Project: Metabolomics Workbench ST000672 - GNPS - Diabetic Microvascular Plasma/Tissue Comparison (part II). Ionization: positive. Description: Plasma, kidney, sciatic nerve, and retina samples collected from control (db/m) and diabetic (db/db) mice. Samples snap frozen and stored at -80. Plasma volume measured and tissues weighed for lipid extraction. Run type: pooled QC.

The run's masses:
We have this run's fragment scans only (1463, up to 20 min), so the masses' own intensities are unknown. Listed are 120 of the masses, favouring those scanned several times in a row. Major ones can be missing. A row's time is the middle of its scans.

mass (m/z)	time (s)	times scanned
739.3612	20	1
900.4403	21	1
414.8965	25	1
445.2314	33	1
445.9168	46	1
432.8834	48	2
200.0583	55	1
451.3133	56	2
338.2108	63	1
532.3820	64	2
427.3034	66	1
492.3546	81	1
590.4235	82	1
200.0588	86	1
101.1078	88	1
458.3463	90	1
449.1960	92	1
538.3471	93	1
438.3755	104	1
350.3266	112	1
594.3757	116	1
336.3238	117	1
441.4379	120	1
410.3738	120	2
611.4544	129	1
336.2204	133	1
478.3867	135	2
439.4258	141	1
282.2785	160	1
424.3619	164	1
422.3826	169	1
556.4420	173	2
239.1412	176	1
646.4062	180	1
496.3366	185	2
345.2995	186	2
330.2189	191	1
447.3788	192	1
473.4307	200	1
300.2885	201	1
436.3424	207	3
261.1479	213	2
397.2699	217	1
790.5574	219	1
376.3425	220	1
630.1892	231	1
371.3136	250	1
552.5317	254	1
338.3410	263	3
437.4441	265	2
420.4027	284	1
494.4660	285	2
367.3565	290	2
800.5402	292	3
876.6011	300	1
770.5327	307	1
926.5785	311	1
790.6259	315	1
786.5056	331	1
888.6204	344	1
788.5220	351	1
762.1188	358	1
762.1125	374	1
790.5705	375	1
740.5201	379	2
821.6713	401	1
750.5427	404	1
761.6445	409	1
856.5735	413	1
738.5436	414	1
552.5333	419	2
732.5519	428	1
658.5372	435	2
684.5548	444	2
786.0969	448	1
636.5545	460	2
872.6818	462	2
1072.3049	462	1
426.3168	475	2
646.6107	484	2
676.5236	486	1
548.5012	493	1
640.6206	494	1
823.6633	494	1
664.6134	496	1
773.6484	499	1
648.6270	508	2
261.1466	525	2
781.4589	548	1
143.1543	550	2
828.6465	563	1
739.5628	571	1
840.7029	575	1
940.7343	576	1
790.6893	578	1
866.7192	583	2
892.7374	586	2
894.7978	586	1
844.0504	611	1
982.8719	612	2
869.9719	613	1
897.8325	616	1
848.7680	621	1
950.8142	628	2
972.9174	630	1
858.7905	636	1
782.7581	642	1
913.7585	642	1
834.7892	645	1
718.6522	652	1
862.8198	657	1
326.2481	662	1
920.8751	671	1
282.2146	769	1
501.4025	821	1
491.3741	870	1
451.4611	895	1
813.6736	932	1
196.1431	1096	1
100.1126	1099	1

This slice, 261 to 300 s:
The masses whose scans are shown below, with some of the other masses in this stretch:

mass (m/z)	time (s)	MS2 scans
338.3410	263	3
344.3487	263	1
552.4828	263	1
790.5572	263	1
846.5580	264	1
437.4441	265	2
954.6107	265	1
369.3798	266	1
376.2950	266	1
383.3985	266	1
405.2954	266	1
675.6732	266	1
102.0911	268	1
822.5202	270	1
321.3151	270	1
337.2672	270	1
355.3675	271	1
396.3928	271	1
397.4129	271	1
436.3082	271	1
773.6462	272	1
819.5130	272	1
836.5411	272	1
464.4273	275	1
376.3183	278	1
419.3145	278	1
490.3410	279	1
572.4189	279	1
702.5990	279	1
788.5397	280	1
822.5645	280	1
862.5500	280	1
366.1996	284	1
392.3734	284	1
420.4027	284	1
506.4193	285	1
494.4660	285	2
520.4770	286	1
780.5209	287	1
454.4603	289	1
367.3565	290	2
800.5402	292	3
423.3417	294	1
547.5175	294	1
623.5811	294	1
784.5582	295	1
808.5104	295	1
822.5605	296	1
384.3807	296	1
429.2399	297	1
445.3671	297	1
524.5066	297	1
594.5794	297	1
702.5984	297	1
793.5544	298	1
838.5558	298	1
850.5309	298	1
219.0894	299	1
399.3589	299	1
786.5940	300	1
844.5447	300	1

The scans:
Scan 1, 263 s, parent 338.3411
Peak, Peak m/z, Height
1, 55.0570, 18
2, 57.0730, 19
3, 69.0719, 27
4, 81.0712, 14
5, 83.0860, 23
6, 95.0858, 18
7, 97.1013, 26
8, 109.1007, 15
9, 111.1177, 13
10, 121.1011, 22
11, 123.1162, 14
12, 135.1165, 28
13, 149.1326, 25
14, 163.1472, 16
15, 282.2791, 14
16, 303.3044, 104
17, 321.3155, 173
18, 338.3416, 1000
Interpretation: Lipid FA 22:1 amide (C22H43NO, [M+H]+), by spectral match. Compound class: fatty acid amide.
Peak assignments:
  83.0860 = C6H11+
  95.0858 = C7H11+
  97.1013 = C7H13+
  109.1007 = C8H13+
  111.1177 = C8H15+
  121.1011 = C9H13+
  123.1162 = C9H15+
  135.1165 = C10H15+
  149.1326 = C11H17+
  163.1472 = C12H19+
  303.3044 = C22H39+ (H2O + NH3 lost)
  321.3155 = C22H41O+ (NH3 lost)
  338.3416 = C22H44NO+ precursor

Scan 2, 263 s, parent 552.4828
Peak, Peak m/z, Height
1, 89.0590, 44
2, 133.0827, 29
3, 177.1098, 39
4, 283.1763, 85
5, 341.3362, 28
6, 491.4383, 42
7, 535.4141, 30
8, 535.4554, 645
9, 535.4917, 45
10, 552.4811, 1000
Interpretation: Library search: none. No confident formula. Small ions: 89.0590 C4H9O2+.

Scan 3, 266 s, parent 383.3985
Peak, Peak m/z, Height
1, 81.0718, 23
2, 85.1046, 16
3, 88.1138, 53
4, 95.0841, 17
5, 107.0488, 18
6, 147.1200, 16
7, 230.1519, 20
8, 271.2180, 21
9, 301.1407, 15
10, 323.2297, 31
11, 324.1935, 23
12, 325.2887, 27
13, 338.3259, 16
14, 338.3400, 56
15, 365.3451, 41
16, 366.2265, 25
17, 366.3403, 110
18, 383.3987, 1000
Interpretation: Ion formula probably C24H51N2O+. This scan alone may not settle the call.

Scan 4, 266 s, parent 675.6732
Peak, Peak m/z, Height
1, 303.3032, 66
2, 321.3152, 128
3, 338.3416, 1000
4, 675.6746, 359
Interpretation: Comes out with scan 1, and the two masses fit one molecule, C22H43NO, as [M+H]+ there and [2M+H]+ here. The ion is then C44H87N2O2+.
Peak assignments:
  303.3032 = C22H39+
  321.3152 = C22H41O+
  338.3416 = C22H44NO+
  675.6746 = C44H87N2O2+ precursor

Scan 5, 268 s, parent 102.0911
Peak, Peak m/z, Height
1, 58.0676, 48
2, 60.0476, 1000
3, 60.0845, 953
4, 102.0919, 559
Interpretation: Ion formula probably C5H12NO+.

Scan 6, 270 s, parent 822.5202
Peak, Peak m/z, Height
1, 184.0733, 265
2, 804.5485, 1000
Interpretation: Ion formula probably C43H78NNaO10P+. This ion alone may not settle the call.

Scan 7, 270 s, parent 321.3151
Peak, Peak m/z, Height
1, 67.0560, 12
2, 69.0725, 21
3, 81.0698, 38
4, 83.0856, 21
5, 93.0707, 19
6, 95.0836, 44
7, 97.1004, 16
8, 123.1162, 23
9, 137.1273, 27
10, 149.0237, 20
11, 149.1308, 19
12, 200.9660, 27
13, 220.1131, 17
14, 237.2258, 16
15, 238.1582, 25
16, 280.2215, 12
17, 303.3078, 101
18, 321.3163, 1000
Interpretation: Ion formula probably C22H41O+.

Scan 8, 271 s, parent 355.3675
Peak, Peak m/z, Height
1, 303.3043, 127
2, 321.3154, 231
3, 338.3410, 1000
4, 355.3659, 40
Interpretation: Ion formula probably C22H47N2O+. (p = 0.81).
Peak assignments:
  338.3410 = C22H44NO+ (NH3 lost)
  355.3659 = C22H47N2O+ precursor

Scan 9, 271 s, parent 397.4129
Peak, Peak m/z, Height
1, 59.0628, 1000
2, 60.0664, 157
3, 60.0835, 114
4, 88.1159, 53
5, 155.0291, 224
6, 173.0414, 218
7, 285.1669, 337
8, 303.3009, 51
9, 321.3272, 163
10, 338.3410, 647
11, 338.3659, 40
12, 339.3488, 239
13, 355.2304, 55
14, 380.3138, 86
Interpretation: Ion C25H53N2O+, likely [M]+ of C25H53N2O; structure open.

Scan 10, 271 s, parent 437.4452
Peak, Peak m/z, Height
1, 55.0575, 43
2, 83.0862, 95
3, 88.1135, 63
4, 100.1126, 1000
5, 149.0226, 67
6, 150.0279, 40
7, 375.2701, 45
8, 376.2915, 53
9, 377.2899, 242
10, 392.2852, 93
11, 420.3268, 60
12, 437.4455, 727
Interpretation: Ion C28H57N2O+, likely [M+H]+ of C28H56N2O; structure open. (p = 0.96).
Peak assignments:
  83.0862 = C6H11+
  100.1126 = C6H14N+
  437.4455 = C28H57N2O+ precursor

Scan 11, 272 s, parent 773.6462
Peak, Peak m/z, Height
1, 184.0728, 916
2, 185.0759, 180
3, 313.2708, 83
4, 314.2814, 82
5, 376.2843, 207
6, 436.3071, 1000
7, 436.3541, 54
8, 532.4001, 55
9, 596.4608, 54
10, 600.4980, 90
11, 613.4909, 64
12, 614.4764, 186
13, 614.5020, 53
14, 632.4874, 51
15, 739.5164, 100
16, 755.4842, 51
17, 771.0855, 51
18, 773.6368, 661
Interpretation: Level 3: SM 39:1;O2 | C44H89N2O6P | [M+H]+. Sum composition; the individual chains are not resolved.
Peak assignments:
  184.0728 = C5H15NO4P+
  376.2843 = C23H38NO3+
  436.3541 = C23H51NO4P+

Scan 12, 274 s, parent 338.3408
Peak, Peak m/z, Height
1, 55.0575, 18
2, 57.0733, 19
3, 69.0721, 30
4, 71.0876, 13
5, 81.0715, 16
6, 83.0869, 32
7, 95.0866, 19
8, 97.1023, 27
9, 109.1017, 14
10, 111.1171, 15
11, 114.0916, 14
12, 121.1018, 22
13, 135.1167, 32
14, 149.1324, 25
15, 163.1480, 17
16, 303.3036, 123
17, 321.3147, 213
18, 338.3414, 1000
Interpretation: Ion formula C22H44NO+; adduct and structure open. (p = 1.00). Likely class: Fatty Acyls.
Peak assignments:
  109.1017 = C8H13+
  111.1171 = C8H15+
  114.0916 = C6H12NO+
  121.1018 = C9H13+
  135.1167 = C10H15+
  149.1324 = C11H17+
  163.1480 = C12H19+
  303.3036 = C22H39+ (H2O + NH3 lost)
  321.3147 = C22H41O+ (NH3 lost)
  338.3414 = C22H44NO+ precursor

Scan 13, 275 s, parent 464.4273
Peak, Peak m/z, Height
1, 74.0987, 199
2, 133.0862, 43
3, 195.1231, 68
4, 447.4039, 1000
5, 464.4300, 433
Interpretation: Ion formula probably C26H58NO5+. This scan alone may not settle the call. (p = 0.58).
Peak assignments:
  195.1231 = C8H19O5+
  447.4039 = C26H55O5+ (NH3 lost)
  464.4300 = C26H58NO5+ precursor
Structure candidates for C26H54O5 [M+NH4]+, most likely first:
  2-[2-[2-(2-octadecoxyethoxy)ethoxy]ethoxy]ethanol, CCCCCCCCCCCCCCCCCCOCCOCCOCCOCCO, p=0.25
  other, p=0.75

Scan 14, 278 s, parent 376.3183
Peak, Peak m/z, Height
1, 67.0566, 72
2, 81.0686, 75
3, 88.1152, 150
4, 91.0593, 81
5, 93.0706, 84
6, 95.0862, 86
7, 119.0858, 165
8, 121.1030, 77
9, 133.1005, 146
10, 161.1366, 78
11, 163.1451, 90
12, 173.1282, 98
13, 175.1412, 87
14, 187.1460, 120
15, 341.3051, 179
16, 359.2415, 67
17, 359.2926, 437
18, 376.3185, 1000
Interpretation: Ion formula probably C24H42NO2+.

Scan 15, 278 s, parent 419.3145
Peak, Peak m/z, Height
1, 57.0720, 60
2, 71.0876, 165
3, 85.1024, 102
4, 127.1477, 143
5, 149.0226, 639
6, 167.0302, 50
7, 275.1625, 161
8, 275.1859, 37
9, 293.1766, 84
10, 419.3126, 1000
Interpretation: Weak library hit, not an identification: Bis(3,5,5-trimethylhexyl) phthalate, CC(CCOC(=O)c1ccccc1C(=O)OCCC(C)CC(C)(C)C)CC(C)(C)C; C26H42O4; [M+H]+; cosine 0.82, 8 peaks. Ranked ion formulas (unconfirmed): C26H43O4+ 0.75. If right, neutral C26H42O4, [M+H]+. Under C26H43O4+: fragments: 293.1766 C17H25O4+, 275.1625 C17H23O3+, 149.0226 C8H5O3+, 127.1477 C9H19+.

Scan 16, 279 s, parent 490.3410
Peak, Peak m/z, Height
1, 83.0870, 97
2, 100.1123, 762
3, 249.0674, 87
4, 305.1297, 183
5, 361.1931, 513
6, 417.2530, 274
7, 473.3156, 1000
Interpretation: Ion formula probably C29H49NO3P+. (p = 0.64).
Peak assignments:
  249.0674 = C13H14O3P+
  305.1297 = C17H22O3P+
  361.1931 = C21H30O3P+
  417.2530 = C25H38O3P+ (C4H11N lost)
  473.3156 = C29H46O3P+ (NH3 lost)

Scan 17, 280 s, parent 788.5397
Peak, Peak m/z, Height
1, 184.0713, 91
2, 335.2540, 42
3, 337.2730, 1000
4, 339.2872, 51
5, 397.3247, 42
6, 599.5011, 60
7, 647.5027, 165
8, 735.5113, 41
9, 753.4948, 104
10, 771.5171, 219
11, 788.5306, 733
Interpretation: [M+NH4]+ of C42H75O10P. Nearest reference: BMP 18:2_18:2; the fit is partial. Double-bond positions are not determined. (bis(monoacylglycero)phosphate (or its isomer PG)).
Peak assignments:
  337.2730 = C21H37O3+

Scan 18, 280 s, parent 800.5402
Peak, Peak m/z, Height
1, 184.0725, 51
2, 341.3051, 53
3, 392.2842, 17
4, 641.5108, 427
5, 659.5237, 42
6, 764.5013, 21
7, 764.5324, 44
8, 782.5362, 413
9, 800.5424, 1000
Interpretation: Ion formula probably C43H79NO10P+. (p = 0.80). Likely class: Glycerophospholipids.
Peak assignments:
  184.0725 = C5H15NO4P+
  341.3051 = C21H41O3+
  659.5237 = C41H71O6+
  782.5362 = C43H77NO9P+ (H2O lost)
  800.5424 = C43H79NO10P+ precursor

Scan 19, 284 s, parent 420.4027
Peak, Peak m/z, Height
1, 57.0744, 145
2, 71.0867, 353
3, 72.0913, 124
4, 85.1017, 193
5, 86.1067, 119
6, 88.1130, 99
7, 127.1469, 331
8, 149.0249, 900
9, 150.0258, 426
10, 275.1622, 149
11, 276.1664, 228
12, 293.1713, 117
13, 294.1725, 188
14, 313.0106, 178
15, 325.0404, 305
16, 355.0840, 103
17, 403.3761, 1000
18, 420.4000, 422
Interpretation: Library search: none. No confident formula. Neutral losses: NH3 to 403.3761. Small ions: 88.1130 C5H14N+, 85.1017 C6H13+.

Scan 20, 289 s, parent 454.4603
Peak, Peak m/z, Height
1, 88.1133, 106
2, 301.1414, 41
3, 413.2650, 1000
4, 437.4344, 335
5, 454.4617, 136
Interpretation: Ion formula probably C29H60NO2+. Much of the strong signal is not assigned to this ion.

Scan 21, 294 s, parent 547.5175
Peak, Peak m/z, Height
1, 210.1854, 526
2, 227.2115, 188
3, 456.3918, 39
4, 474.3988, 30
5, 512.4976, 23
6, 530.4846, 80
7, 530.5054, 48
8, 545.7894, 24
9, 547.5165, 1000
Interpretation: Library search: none. Ranked ion formulas (unconfirmed): C35H67N2O2+ 0.33.

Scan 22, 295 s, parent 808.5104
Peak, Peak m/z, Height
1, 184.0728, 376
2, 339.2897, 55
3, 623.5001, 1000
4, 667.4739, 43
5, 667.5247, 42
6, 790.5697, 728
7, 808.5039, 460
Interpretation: PS 38:6, C44H74NO10P, [M+H]+; phosphatidylserine by its class-specific fragments.
Peak assignments:
  339.2897 = C21H39O3+
  667.5247 = C43H72O3P+
  808.5039 = C44H75NO10P+ precursor

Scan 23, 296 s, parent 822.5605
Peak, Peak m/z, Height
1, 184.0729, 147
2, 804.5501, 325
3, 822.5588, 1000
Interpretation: A weak lead: PC 38:6;O, C46H80NO9P, [M+H]+. (p = 0.59).
Peak assignments:
  184.0729 = C5H15NO4P+
  804.5501 = C46H79NO8P+ (H2O lost)
  822.5588 = C46H81NO9P+ precursor

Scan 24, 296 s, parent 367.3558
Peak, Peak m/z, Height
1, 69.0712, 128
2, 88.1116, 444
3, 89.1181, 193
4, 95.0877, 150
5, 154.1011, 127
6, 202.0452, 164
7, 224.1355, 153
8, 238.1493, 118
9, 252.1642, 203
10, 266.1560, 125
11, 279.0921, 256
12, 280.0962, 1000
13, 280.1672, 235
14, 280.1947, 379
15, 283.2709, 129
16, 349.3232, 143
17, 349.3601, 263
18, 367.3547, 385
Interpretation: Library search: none. No confident formula. Small ions: 88.1116 C5H14N+.

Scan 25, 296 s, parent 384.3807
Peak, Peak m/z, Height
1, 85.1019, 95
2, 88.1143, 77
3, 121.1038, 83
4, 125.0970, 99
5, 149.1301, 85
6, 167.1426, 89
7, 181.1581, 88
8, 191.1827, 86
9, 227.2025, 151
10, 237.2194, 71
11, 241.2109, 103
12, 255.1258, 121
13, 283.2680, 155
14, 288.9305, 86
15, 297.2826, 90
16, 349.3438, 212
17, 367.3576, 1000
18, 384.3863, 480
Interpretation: Ion formula probably C24H50NO2+. This scan alone may not settle the call. (p = 0.76).
Peak assignments:
  85.1019 = C6H13+
  125.0970 = C8H13O+
  167.1426 = C11H19O+
  181.1581 = C12H21O+
  367.3576 = C24H47O2+ (NH3 lost)
  384.3863 = C24H50NO2+ precursor

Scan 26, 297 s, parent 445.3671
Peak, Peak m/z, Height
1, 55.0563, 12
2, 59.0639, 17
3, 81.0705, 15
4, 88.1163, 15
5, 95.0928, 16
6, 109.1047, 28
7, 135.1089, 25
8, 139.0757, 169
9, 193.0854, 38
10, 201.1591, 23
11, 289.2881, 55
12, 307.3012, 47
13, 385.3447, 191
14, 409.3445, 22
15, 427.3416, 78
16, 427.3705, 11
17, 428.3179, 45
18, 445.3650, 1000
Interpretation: Ion formula probably C29H49O3+. (p = 0.66). Likely class: Steroids and steroid derivatives.
Peak assignments:
  81.0705 = C6H9+
  139.0757 = C8H11O2+
  193.0854 = C11H13O3+
  289.2881 = C21H37+
  307.3012 = C21H39O+
  385.3447 = C27H45O+ (C2H4O2 lost)
  409.3445 = C29H45O+ (2 H2O lost)
  445.3650 = C29H49O3+ precursor
Structure candidates for C29H48O3 [M+H]+, most likely first:
  CC(=O)OC1CCC2(C)C3CCC4(C)C(C(C)CCCC(C)C)CCC4C3CC3OC32C1, p=0.10
  CC(=O)OC1CCC2(C)C(C1)C(=O)CC1C2CCC2(C)C(C(C)CCCC(C)C)CCC12, p=0.09
  CC(=O)OC1CC=C(C)C2CCC3(C)C(C(C)CCCC(C)C)CCC3C2CCC(=O)C1, p=0.07
  CCCCCCC(C)C1CCC2C3CCC4CC(OC(C)=O)CCC4(C)C3CC(=O)C12C, p=0.07
  CC(=O)OC1CC2C3CC(=O)C4CCCCC4(C)C3CCC2(C)C1C(C)CCCC(C)C, p=0.03
  other, p=0.64

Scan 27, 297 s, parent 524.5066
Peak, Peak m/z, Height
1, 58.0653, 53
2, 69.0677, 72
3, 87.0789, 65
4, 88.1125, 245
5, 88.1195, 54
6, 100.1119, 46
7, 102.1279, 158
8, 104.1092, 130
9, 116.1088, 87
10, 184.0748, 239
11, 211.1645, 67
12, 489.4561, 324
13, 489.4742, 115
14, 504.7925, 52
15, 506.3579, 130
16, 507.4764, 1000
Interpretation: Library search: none. No confident formula. Small ions: 102.1279 C6H16N+, 88.1125 C5H14N+, 58.0653 C3H8N+.

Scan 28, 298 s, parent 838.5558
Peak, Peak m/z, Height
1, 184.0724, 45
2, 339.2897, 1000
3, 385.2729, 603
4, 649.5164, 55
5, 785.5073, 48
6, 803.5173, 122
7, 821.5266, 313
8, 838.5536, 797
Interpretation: Ion formula probably C46H81NO10P+.
Peak assignments:
  184.0724 = C5H15NO4P+
  339.2897 = C21H39O3+
  785.5073 = C46H74O8P+ (2 H2O + NH3 lost)
  803.5173 = C46H76O9P+ (H2O + NH3 lost)
  838.5536 = C46H81NO10P+ precursor

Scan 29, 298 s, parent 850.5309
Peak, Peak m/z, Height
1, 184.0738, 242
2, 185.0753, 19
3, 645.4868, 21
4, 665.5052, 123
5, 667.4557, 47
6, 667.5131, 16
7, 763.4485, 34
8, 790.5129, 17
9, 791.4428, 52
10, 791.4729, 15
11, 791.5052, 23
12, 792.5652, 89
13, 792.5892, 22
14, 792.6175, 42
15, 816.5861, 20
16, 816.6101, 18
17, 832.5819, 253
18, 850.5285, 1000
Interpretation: Fragments are those of a phosphatidylcholine. Mass fits PC 42:12, C50H76NO8P, as [M+H]+. Sum composition; the individual chains are not resolved.
Peak assignments:
  184.0738 = C5H15NO4P+
  665.5052 = C43H70O3P+
  790.5129 = C48H73NO6P+ (C2H4O2 lost)
  791.5052 = C48H72O7P+ (C2H5NO lost)
  850.5285 = C50H77NO8P+ precursor

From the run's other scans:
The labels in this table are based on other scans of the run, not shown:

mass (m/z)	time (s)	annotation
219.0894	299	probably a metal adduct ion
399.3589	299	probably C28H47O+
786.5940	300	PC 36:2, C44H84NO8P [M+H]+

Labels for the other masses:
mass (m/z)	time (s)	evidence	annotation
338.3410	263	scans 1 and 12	putatively FA 22:1 amide, C22H43NO [M+H]+, usually a lab contaminant
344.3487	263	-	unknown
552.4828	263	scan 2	unknown
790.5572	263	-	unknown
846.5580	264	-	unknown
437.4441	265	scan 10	probably C28H56N2O [M+H]+
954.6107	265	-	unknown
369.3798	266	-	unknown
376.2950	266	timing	probably [M+K]+ of the molecule that gives 338.3410 (putatively FA 22:1 amide), usually a lab contaminant
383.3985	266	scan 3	tentatively C24H51N2O+
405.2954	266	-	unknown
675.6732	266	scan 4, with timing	probably [2M+H]+ of the molecule that gives 338.3410 (putatively FA 22:1 amide), usually a lab contaminant
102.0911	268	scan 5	tentatively C5H12NO+
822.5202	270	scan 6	tentatively C43H78NNaO10P+
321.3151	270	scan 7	tentatively C22H41O+
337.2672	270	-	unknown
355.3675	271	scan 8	tentatively C22H47N2O+
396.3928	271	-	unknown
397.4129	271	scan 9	probably C25H53N2O [M]+
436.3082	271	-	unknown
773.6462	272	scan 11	SM 39:1;O2, C44H89N2O6P [M+H]+
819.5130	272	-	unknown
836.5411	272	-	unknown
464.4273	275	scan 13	tentatively C26H58NO5+
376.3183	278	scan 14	tentatively C24H42NO2+
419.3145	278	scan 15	unknown
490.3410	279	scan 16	tentatively C29H49NO3P+
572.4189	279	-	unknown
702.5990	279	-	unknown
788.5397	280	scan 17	tentatively BMP 18:2_18:2 or an isomer, C42H75O10P [M+NH4]+
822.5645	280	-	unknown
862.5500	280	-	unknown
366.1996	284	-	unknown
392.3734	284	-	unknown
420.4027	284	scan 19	unknown
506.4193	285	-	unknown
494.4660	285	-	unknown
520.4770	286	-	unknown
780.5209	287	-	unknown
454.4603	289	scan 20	tentatively C29H60NO2+ (the spectrum may be mixed)
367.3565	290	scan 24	unknown
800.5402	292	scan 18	tentatively C43H79NO10P+
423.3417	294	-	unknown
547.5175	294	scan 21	unknown
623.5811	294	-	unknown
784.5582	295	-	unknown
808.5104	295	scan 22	PS 38:6, C44H74NO10P [M+H]+
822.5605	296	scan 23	tentatively PC 38:6;O, C46H80NO9P [M+H]+
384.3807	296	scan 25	tentatively C24H50NO2+
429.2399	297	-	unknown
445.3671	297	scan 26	tentatively C29H49O3+
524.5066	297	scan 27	unknown
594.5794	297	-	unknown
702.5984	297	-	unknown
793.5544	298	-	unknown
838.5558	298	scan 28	tentatively C46H81NO10P+
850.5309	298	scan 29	PC 42:12, C50H76NO8P [M+H]+
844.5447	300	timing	probably [M+Na]+ of the molecule that gives 822.5605 (tentatively PC 38:6;O)

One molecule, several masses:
- At 263 s, 3 masses probably come from one molecule, putatively FA 22:1 amide (C22H43NO), usually a lab contaminant: 338.3410 [M+H]+, 376.2950 [M+K]+ and 675.6732 [2M+H]+.
- At 296 s, 2 masses probably come from one molecule, tentatively PC 38:6;O (C46H80NO9P): 822.5605 [M+H]+ and 844.5447 [M+Na]+.